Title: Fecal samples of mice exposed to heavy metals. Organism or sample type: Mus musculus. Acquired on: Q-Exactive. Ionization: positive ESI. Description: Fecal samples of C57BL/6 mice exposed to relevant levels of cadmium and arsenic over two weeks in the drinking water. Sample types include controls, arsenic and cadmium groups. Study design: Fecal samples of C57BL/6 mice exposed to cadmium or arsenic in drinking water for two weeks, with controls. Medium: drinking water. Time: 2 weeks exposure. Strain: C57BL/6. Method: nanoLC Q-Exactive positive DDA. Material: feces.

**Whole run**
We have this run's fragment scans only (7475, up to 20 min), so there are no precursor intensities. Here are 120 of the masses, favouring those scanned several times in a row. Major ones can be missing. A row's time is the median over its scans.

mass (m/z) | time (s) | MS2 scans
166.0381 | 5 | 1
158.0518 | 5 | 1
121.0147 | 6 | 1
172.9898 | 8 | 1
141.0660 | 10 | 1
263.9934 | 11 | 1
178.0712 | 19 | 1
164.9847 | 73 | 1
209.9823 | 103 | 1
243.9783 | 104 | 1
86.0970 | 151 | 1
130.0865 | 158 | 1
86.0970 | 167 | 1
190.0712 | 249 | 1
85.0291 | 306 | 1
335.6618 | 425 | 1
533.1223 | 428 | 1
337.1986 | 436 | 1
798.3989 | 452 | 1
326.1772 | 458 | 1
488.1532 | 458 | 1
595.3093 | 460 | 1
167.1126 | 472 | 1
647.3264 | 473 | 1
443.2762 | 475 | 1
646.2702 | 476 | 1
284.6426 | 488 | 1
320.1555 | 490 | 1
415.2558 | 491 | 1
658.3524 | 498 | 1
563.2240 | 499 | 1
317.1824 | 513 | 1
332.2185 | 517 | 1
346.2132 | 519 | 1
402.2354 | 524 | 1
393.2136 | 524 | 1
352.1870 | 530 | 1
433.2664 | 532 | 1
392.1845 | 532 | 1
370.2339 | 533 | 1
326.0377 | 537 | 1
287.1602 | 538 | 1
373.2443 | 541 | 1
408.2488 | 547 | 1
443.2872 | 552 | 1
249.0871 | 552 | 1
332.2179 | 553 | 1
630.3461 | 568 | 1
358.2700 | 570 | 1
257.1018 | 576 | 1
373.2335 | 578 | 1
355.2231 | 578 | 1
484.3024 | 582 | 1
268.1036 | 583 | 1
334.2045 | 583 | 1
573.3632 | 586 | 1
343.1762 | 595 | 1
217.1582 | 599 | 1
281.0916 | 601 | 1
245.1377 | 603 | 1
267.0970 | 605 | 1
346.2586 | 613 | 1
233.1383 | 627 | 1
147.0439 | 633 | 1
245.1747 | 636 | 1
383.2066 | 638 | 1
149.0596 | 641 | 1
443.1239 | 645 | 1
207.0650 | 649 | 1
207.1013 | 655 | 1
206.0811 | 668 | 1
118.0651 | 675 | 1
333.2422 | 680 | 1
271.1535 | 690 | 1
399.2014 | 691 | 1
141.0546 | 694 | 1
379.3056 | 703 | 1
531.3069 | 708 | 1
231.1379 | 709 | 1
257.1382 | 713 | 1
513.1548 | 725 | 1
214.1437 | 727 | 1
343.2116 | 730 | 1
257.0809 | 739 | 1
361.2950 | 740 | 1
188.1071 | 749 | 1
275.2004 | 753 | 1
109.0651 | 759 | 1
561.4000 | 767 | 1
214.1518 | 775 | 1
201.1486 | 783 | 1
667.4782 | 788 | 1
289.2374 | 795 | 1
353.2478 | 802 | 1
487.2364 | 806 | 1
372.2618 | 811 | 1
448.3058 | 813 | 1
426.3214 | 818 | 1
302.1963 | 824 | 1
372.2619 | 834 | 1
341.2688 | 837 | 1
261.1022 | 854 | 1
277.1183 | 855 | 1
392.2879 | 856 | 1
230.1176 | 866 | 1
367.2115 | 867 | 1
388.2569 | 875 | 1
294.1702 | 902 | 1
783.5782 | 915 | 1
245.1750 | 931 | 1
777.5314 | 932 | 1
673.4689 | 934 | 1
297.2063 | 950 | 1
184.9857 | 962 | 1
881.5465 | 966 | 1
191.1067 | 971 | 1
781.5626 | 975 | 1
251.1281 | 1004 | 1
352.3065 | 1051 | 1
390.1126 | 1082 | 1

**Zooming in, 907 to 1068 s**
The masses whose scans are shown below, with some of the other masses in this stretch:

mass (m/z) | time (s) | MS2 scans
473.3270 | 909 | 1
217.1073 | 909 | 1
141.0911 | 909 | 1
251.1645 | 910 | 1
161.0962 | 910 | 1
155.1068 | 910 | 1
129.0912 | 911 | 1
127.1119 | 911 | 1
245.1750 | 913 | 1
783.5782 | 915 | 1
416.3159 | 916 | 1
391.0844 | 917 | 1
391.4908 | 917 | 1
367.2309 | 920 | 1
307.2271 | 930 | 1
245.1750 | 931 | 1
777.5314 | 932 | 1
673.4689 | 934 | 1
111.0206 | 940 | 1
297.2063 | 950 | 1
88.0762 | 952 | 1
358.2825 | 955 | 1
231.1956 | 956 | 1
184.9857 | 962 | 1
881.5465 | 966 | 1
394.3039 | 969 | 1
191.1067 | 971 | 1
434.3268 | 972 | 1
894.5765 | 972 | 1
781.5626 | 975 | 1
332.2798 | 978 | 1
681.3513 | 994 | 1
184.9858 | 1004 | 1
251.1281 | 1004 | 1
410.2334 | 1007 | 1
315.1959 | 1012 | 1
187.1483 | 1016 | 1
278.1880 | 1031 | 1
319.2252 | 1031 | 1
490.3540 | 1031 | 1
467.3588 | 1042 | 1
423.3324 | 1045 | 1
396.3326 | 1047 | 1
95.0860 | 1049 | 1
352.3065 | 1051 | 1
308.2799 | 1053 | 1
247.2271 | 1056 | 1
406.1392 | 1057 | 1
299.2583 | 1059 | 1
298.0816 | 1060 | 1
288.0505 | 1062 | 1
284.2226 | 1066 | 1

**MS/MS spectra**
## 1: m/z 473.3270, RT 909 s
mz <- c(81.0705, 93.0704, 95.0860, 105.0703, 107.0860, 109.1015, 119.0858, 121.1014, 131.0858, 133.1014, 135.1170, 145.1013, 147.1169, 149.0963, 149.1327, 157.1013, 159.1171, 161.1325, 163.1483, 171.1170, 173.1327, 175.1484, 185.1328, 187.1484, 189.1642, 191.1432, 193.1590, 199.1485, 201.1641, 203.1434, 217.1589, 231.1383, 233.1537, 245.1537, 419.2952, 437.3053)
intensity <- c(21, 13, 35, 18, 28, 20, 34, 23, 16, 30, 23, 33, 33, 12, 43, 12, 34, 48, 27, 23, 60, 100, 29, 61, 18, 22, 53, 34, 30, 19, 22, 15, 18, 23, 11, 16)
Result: C29H45O5+; most likely C29H44O5 as [M+H]+. No structure assigned. (p = 0.92).
Peak formulas, by exact mass: 437.3053 C29H41O3+; 419.2952 C29H39O2+; 245.1537 C16H21O2+; 233.1537 C15H21O2+; 231.1383 C15H19O2+; 217.1589 C15H21O+; 203.1434 C14H19O+; 201.1641 C15H21+; 199.1485 C15H19+; 193.1590 C13H21O+; 191.1432 C13H19O+; 189.1642 C14H21+; 187.1484 C14H19+; 185.1328 C14H17+; 175.1484 C13H19+; 173.1327 C13H17+; 171.1170 C13H15+; 163.1483 C12H19+; 161.1325 C12H17+; 159.1171 C12H15+; 157.1013 C12H13+; 149.1327 C11H17+; 149.0963 C10H13O+; 147.1169 C11H15+; 145.1013 C11H13+; 135.1170 C10H15+; 133.1014 C10H13+; 131.0858 C10H11+; 121.1014 C9H13+; 119.0858 C9H11+; 109.1015 C8H13+; 107.0860 C8H11+; 105.0703 C8H9+; 95.0860 C7H11+; 93.0704 C7H9+; 81.0705 C6H9+

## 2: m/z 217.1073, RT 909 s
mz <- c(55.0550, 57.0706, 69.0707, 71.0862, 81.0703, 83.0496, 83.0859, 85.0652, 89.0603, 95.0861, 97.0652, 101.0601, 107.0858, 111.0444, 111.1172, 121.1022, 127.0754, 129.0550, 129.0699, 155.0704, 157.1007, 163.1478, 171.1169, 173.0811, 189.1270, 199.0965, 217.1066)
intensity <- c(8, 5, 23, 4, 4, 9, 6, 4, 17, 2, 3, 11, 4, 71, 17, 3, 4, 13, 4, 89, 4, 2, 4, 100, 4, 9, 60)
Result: The ion is C10H17O5+. (p = 0.99).
Peak formulas, by exact mass: 217.1066 C10H17O5+ (precursor); 199.0965 C10H15O4+; 173.0811 C8H13O4+; 155.0704 C8H11O3+; 129.0550 C6H9O3+; 127.0754 C7H11O2+; 111.1172 C8H15+; 111.0444 C6H7O2+; 101.0601 C5H9O2+; 89.0603 C4H9O2+; 85.0652 C5H9O+; 83.0859 C6H11+; 83.0496 C5H7O+; 69.0707 C5H9+; 57.0706 C4H9+; 55.0550 C4H7+

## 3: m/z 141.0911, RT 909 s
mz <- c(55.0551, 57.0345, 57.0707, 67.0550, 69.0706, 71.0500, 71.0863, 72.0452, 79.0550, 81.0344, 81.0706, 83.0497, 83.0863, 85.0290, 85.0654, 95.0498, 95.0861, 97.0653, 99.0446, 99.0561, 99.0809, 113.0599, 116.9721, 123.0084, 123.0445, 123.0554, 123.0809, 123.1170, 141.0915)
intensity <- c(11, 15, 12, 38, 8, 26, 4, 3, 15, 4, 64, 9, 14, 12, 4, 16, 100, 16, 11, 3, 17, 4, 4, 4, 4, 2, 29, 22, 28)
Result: The ion is C8H13O2+. (p = 1.00).
Peak formulas, by exact mass: 141.0915 C8H13O2+ (precursor); 123.0809 C8H11O+; 99.0809 C6H11O+; 99.0446 C5H7O2+; 97.0653 C6H9O+; 95.0861 C7H11+; 95.0498 C6H7O+; 85.0654 C5H9O+; 85.0290 C4H5O2+; 83.0863 C6H11+; 83.0497 C5H7O+; 81.0706 C6H9+; 81.0344 C5H5O+; 79.0550 C6H7+; 71.0863 C5H11+; 71.0500 C4H7O+; 69.0706 C5H9+; 67.0550 C5H7+; 57.0707 C4H9+; 57.0345 C3H5O+; 55.0551 C4H7+

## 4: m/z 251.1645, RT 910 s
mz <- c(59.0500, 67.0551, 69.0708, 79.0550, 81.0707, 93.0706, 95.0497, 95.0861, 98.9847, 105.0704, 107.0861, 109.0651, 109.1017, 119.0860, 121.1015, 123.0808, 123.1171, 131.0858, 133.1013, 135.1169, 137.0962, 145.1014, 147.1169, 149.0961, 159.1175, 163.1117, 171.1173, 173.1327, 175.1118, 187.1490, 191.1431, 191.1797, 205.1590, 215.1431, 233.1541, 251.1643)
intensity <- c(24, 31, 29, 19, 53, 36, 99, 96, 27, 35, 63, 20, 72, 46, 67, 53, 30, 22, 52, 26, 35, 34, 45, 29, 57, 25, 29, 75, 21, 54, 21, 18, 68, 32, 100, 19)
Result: The ion is C15H23O3+. (p = 1.00).
Peak formulas, by exact mass: 251.1643 C15H23O3+ (precursor); 233.1541 C15H21O2+; 215.1431 C15H19O+; 205.1590 C14H21O+; 191.1431 C13H19O+; 187.1490 C14H19+; 175.1118 C12H15O+; 173.1327 C13H17+; 171.1173 C13H15+; 163.1117 C11H15O+; 159.1175 C12H15+; 149.0961 C10H13O+; 147.1169 C11H15+; 145.1014 C11H13+; 137.0962 C9H13O+; 135.1169 C10H15+; 133.1013 C10H13+; 131.0858 C10H11+; 123.1171 C9H15+; 123.0808 C8H11O+; 121.1015 C9H13+; 119.0860 C9H11+; 109.1017 C8H13+; 109.0651 C7H9O+; 107.0861 C8H11+; 105.0704 C8H9+; 95.0861 C7H11+; 95.0497 C6H7O+; 93.0706 C7H9+; 81.0707 C6H9+; 79.0550 C6H7+; 69.0708 C5H9+; 67.0551 C5H7+; 59.0500 C3H7O+

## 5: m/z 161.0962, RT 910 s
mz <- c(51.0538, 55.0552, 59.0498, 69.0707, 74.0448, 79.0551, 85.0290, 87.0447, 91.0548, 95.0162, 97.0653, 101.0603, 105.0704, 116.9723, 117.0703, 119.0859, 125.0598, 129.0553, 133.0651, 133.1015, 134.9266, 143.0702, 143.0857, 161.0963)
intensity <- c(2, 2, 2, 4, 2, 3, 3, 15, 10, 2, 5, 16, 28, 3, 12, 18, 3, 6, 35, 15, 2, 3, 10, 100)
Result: The ion is C11H13O+. (p = 0.99).
Peak formulas, by exact mass: 161.0963 C11H13O+ (precursor); 143.0857 C11H11+; 133.1015 C10H13+; 133.0651 C9H9O+; 119.0859 C9H11+; 117.0703 C9H9+; 105.0704 C8H9+; 97.0653 C6H9O+; 91.0548 C7H7+; 79.0551 C6H7+; 69.0707 C5H9+; 59.0498 C3H7O+; 55.0552 C4H7+

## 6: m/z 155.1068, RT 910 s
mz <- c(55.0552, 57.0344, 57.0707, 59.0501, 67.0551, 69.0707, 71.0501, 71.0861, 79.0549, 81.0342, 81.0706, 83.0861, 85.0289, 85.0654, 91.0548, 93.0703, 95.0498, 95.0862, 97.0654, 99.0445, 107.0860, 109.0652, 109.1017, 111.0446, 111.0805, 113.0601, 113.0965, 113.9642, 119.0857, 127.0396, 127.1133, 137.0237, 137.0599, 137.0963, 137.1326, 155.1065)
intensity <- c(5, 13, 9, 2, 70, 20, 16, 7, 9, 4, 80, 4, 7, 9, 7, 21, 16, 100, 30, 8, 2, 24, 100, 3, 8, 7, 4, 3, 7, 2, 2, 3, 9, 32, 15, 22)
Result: The ion is C9H15O2+. (p = 1.00).
Peak formulas, by exact mass: 155.1065 C9H15O2+ (precursor); 137.0963 C9H13O+; 119.0857 C9H11+; 113.0601 C6H9O2+; 111.0805 C7H11O+; 109.1017 C8H13+; 109.0652 C7H9O+; 99.0445 C5H7O2+; 97.0654 C6H9O+; 95.0862 C7H11+; 95.0498 C6H7O+; 93.0703 C7H9+; 91.0548 C7H7+; 85.0654 C5H9O+; 85.0289 C4H5O2+; 83.0861 C6H11+; 81.0706 C6H9+; 79.0549 C6H7+; 71.0861 C5H11+; 71.0501 C4H7O+; 69.0707 C5H9+; 67.0551 C5H7+; 57.0707 C4H9+; 57.0344 C3H5O+; 55.0552 C4H7+

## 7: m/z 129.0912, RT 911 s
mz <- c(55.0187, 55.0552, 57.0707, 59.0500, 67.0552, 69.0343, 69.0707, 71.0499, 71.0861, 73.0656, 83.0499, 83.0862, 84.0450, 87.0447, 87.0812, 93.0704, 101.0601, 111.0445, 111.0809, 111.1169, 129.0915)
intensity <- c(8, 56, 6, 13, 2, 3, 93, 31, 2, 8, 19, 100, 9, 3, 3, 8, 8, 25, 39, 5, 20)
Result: C7H13O2+; most likely C7H12O2 as [M+H]+. No structure assigned. (p = 0.91).
Peak formulas, by exact mass: 129.0915 C7H13O2+ (precursor); 111.0809 C7H11O+; 101.0601 C5H9O2+; 93.0704 C7H9+; 83.0862 C6H11+; 83.0499 C5H7O+; 73.0656 C4H9O+; 71.0499 C4H7O+; 69.0707 C5H9+; 59.0500 C3H7O+; 57.0707 C4H9+; 55.0552 C4H7+; 55.0187 C3H3O+

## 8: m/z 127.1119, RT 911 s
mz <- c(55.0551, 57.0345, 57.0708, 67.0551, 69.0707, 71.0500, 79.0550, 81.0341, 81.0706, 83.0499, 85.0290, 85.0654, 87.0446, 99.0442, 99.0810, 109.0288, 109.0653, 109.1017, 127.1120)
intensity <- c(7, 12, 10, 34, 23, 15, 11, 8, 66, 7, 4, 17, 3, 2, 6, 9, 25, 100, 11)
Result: The ion is C8H15O+. (p = 1.00).
Peak formulas, by exact mass: 127.1120 C8H15O+ (precursor); 109.1017 C8H13+; 99.0810 C6H11O+; 85.0654 C5H9O+; 83.0499 C5H7O+; 81.0706 C6H9+; 79.0550 C6H7+; 71.0500 C4H7O+; 69.0707 C5H9+; 67.0551 C5H7+; 57.0708 C4H9+; 57.0345 C3H5O+; 55.0551 C4H7+

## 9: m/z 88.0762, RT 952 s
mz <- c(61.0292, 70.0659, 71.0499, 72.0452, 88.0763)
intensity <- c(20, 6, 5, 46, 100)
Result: C4H10NO+; most likely C4H9NO as [M+H]+. No structure assigned. (p = 0.83).
Peak formulas, by exact mass: 88.0763 C4H10NO+ (precursor); 72.0452 C3H6NO+; 71.0499 C4H7O+; 70.0659 C4H8N+
Possible structures for C4H9NO [M+H]+ (probability): Isobutyramide, CC(C)C(N)=O: 0.37; Dimethylacetamide, CC(=O)N(C)C: 0.13; Butyramide, CCCC(N)=O: 0.10; none of these: 0.40

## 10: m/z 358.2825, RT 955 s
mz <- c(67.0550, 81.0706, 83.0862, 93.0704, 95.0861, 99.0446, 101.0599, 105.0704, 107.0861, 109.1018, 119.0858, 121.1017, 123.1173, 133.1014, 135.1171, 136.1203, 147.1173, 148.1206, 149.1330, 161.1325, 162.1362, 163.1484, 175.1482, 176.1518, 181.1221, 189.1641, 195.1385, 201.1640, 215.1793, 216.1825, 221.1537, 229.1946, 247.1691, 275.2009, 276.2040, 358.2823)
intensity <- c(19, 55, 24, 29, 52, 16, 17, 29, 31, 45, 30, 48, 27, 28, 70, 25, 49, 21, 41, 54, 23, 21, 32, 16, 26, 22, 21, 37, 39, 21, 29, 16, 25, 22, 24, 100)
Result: Fragments with one fitting formula: 163.1484 C12H19+, 161.1325 C12H17+, 149.1330 C11H17+, 147.1173 C11H15+, 135.1171 C10H15+, 133.1014 C10H13+, 123.1173 C9H15+, 121.1017 C9H13+, 119.0858 C9H11+, 109.1018 C8H13+, 107.0861 C8H11+, 105.0704 C8H9+, 99.0446 C5H7O2+, 95.0861 C7H11+, 93.0704 C7H9+, 83.0862 C6H11+, 81.0706 C6H9+, 67.0550 C5H7+.

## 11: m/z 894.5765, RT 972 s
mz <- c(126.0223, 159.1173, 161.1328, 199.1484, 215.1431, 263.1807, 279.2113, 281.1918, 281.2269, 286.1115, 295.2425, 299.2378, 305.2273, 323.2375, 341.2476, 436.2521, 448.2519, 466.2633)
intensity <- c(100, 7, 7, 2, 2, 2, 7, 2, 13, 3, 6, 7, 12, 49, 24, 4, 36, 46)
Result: Fragments with one fitting formula: 161.1328 C12H17+, 159.1173 C12H15+.

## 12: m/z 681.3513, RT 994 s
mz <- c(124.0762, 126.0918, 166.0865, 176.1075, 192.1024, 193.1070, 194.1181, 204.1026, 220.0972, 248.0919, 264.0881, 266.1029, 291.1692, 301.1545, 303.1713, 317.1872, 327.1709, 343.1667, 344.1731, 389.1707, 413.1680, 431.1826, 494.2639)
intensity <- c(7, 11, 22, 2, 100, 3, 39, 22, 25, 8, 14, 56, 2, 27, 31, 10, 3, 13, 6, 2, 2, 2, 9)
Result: Fragments with one fitting formula: 126.0918 C7H12NO+, 124.0762 C7H10NO+.

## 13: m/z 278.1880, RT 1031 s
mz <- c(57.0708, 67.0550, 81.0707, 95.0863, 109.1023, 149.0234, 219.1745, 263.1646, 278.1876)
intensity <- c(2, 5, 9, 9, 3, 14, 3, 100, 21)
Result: Fragments with one fitting formula: 95.0863 C7H11+, 81.0707 C6H9+, 67.0550 C5H7+. Candidate ion formulas, none certain: C13H29NO3P+, score 0.08.

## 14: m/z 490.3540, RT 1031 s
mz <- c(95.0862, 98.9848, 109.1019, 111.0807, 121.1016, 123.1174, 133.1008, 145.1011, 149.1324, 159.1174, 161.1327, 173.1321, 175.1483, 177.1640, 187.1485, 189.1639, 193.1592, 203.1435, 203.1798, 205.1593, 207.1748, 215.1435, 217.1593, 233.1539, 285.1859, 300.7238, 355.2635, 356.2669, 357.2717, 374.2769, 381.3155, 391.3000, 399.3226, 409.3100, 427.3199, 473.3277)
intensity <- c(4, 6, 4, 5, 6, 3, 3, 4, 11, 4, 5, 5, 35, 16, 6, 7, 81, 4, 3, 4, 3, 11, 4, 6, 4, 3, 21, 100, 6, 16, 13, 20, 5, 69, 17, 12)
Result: C29H48NO5+; most likely C29H44O5 as [M+NH4]+. No structure assigned. (p = 0.97).
Peak formulas, by exact mass: 473.3277 C29H45O5+; 409.3100 C28H41O2+; 391.3000 C28H39O+; 381.3155 C27H41O+; 355.2635 C24H35O2+; 233.1539 C15H21O2+; 215.1435 C15H19O+; 205.1593 C14H21O+; 193.1592 C13H21O+; 189.1639 C14H21+; 187.1485 C14H19+; 177.1640 C13H21+; 175.1483 C13H19+; 161.1327 C12H17+; 159.1174 C12H15+; 149.1324 C11H17+; 121.1016 C9H13+; 111.0807 C7H11O+; 109.1019 C8H13+; 95.0862 C7H11+

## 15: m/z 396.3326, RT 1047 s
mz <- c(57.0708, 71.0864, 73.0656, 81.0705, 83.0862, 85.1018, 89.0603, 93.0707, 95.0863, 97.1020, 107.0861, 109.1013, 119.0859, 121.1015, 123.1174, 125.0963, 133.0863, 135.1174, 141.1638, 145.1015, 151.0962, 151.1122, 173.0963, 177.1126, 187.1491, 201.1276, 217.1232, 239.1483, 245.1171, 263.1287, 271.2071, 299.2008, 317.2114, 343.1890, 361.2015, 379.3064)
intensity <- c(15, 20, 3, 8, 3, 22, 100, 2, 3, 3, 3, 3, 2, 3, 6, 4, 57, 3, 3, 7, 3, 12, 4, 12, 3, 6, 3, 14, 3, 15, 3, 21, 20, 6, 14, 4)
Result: C20H46NO6+; most likely C20H42O6 as [M+NH4]+. No structure assigned. (p = 0.92). Likely class: Organooxygen compounds.
Peak formulas, by exact mass: 177.1126 C8H17O4+; 151.1122 C10H15O+; 145.1015 C11H13+; 133.0863 C6H13O3+; 123.1174 C9H15+; 89.0603 C4H9O2+; 85.1018 C6H13+; 81.0705 C6H9+; 71.0864 C5H11+; 57.0708 C4H9+
Possible structures for C20H42O6 [M+NH4]+ (probability): 2-[2-[2-[2-(2-decoxyethoxy)ethoxy]ethoxy]ethoxy]ethanol, CCCCCCCCCCOCCOCCOCCOCCOCCO: 0.52; CCCCC(C)CCCCOCCOCCOCCOCCOCCO: 0.06; CCCCCCC(C)CCOCCOCCOCCOCCOCCO: 0.05; CC(C)CCCCCCCOCCOCCOCCOCCOCCO: 0.04; CCCCCC(C)CCCOCCOCCOCCOCCOCCO: 0.04; none of these: 0.29

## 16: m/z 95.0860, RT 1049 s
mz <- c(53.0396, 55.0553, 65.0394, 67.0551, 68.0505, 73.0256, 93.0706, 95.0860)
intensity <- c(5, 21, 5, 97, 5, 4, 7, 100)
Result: The ion is C7H11+. (p = 1.00).
Peak formulas, by exact mass: 95.0860 C7H11+ (precursor); 67.0551 C5H7+; 65.0394 C5H5+; 55.0553 C4H7+; 53.0396 C4H5+

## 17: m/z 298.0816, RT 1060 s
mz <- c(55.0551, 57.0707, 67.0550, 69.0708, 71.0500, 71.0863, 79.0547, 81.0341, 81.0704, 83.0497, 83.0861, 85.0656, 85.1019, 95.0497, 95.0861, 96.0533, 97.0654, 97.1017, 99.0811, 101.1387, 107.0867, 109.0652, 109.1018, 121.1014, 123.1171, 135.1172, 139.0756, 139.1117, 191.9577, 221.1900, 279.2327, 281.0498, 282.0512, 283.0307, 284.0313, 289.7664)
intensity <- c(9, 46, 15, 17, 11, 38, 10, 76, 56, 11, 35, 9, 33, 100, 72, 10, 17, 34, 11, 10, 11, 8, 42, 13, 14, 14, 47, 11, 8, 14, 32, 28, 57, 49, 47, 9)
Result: Formula only (level 4): C12H15ClF3NO2, [M+H]+.
Peak formulas, by exact mass: 282.0512 C11H12ClF3NO2+; 139.1117 C9H15O+; 139.0756 C8H11O2+; 135.1172 C10H15+; 123.1171 C9H15+; 121.1014 C9H13+; 109.1018 C8H13+; 109.0652 C7H9O+; 99.0811 C6H11O+; 97.1017 C7H13+; 97.0654 C6H9O+; 95.0861 C7H11+; 85.1019 C6H13+; 85.0656 C5H9O+; 83.0861 C6H11+; 83.0497 C5H7O+; 81.0704 C6H9+; 71.0863 C5H11+; 71.0500 C4H7O+; 69.0708 C5H9+; 67.0550 C5H7+; 57.0707 C4H9+; 55.0551 C4H7+

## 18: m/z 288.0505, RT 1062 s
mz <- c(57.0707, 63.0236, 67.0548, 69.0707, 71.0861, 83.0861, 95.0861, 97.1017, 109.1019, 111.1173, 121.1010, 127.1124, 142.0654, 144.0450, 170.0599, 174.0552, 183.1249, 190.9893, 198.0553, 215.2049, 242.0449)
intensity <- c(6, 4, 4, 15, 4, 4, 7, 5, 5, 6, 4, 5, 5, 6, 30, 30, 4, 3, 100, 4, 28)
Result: C14H10NO6+; most likely C14H9NO6 as [M+H]+. No structure assigned. (p = 0.74).
Peak formulas, by exact mass: 242.0449 C13H8NO4+; 198.0553 C12H8NO2+; 174.0552 C10H8NO2+; 170.0599 C11H8NO+; 144.0450 C9H6NO+; 142.0654 C10H8N+

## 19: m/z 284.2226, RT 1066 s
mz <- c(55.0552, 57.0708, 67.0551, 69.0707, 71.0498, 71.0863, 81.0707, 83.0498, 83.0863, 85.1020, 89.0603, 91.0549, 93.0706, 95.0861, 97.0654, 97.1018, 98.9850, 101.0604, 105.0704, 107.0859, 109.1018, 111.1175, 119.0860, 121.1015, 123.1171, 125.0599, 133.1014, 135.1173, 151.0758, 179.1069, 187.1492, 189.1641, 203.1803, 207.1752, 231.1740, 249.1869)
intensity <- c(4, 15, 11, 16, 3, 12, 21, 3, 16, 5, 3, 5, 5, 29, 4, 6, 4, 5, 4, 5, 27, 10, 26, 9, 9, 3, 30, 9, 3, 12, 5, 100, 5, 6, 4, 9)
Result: C16H30NO3+; most likely C16H26O3 as [M+NH4]+. No structure assigned. (p = 0.97).
Peak formulas, by exact mass: 249.1869 C16H25O2+; 207.1752 C14H23O+; 203.1803 C15H23+; 189.1641 C14H21+; 187.1492 C14H19+; 135.1173 C10H15+; 133.1014 C10H13+; 123.1171 C9H15+; 121.1015 C9H13+; 119.0860 C9H11+; 111.1175 C8H15+; 109.1018 C8H13+; 107.0859 C8H11+; 105.0704 C8H9+; 101.0604 C5H9O2+; 97.1018 C7H13+; 95.0861 C7H11+; 93.0706 C7H9+; 91.0549 C7H7+; 85.1020 C6H13+; 83.0863 C6H11+; 81.0707 C6H9+; 71.0863 C5H11+; 69.0707 C5H9+; 67.0551 C5H7+; 57.0708 C4H9+

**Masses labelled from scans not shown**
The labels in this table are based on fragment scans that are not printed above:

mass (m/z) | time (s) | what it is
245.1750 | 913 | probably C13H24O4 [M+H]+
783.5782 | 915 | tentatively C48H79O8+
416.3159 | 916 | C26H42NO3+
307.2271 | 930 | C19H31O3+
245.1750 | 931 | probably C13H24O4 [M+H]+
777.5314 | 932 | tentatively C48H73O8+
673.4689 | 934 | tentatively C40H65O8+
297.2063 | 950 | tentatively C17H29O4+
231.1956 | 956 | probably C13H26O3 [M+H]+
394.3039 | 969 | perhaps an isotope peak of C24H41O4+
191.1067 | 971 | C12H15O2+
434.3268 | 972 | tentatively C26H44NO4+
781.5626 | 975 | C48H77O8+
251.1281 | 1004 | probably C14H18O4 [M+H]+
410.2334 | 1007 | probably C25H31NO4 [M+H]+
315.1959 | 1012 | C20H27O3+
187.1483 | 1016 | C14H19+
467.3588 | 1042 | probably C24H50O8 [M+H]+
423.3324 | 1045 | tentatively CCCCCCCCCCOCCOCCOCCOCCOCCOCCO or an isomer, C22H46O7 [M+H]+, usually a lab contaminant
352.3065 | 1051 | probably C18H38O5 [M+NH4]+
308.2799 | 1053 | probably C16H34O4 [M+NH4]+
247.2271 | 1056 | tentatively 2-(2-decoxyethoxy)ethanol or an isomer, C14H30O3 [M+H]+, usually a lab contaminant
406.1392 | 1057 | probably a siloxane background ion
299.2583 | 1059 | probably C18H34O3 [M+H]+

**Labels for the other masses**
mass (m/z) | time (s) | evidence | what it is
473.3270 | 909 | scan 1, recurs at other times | probably C29H44O5 [M+H]+ (perhaps background, or a peak's tail)
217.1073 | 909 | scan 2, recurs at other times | C10H17O5+ (perhaps background, or a peak's tail)
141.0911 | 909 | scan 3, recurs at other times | C8H13O2+ (perhaps background, or a peak's tail)
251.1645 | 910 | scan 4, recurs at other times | C15H23O3+ (perhaps background, or a peak's tail)
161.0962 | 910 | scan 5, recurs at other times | C11H13O+ (perhaps background, or a peak's tail)
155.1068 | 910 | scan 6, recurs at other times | C9H15O2+ (perhaps background, or a peak's tail)
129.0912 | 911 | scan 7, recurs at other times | probably C7H12O2 [M+H]+ (perhaps background, or a peak's tail)
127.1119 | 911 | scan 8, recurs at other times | C8H15O+ (perhaps background, or a peak's tail)
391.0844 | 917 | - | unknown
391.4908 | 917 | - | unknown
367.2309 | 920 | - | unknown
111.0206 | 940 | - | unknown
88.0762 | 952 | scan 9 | probably C4H9NO [M+H]+
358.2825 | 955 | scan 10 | unknown
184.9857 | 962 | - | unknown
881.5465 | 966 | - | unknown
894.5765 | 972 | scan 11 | unknown
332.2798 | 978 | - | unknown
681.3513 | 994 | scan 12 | unknown
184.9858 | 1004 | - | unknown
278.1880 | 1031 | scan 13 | unknown
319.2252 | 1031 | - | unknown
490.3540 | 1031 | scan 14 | probably C29H44O5 [M+NH4]+
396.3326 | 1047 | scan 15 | probably C20H42O6 [M+NH4]+
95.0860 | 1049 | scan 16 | C7H11+
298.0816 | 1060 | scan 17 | probably C12H15ClF3NO2 [M+H]+
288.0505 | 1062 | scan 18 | probably C14H9NO6 [M+H]+
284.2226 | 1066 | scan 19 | probably C16H26O3 [M+NH4]+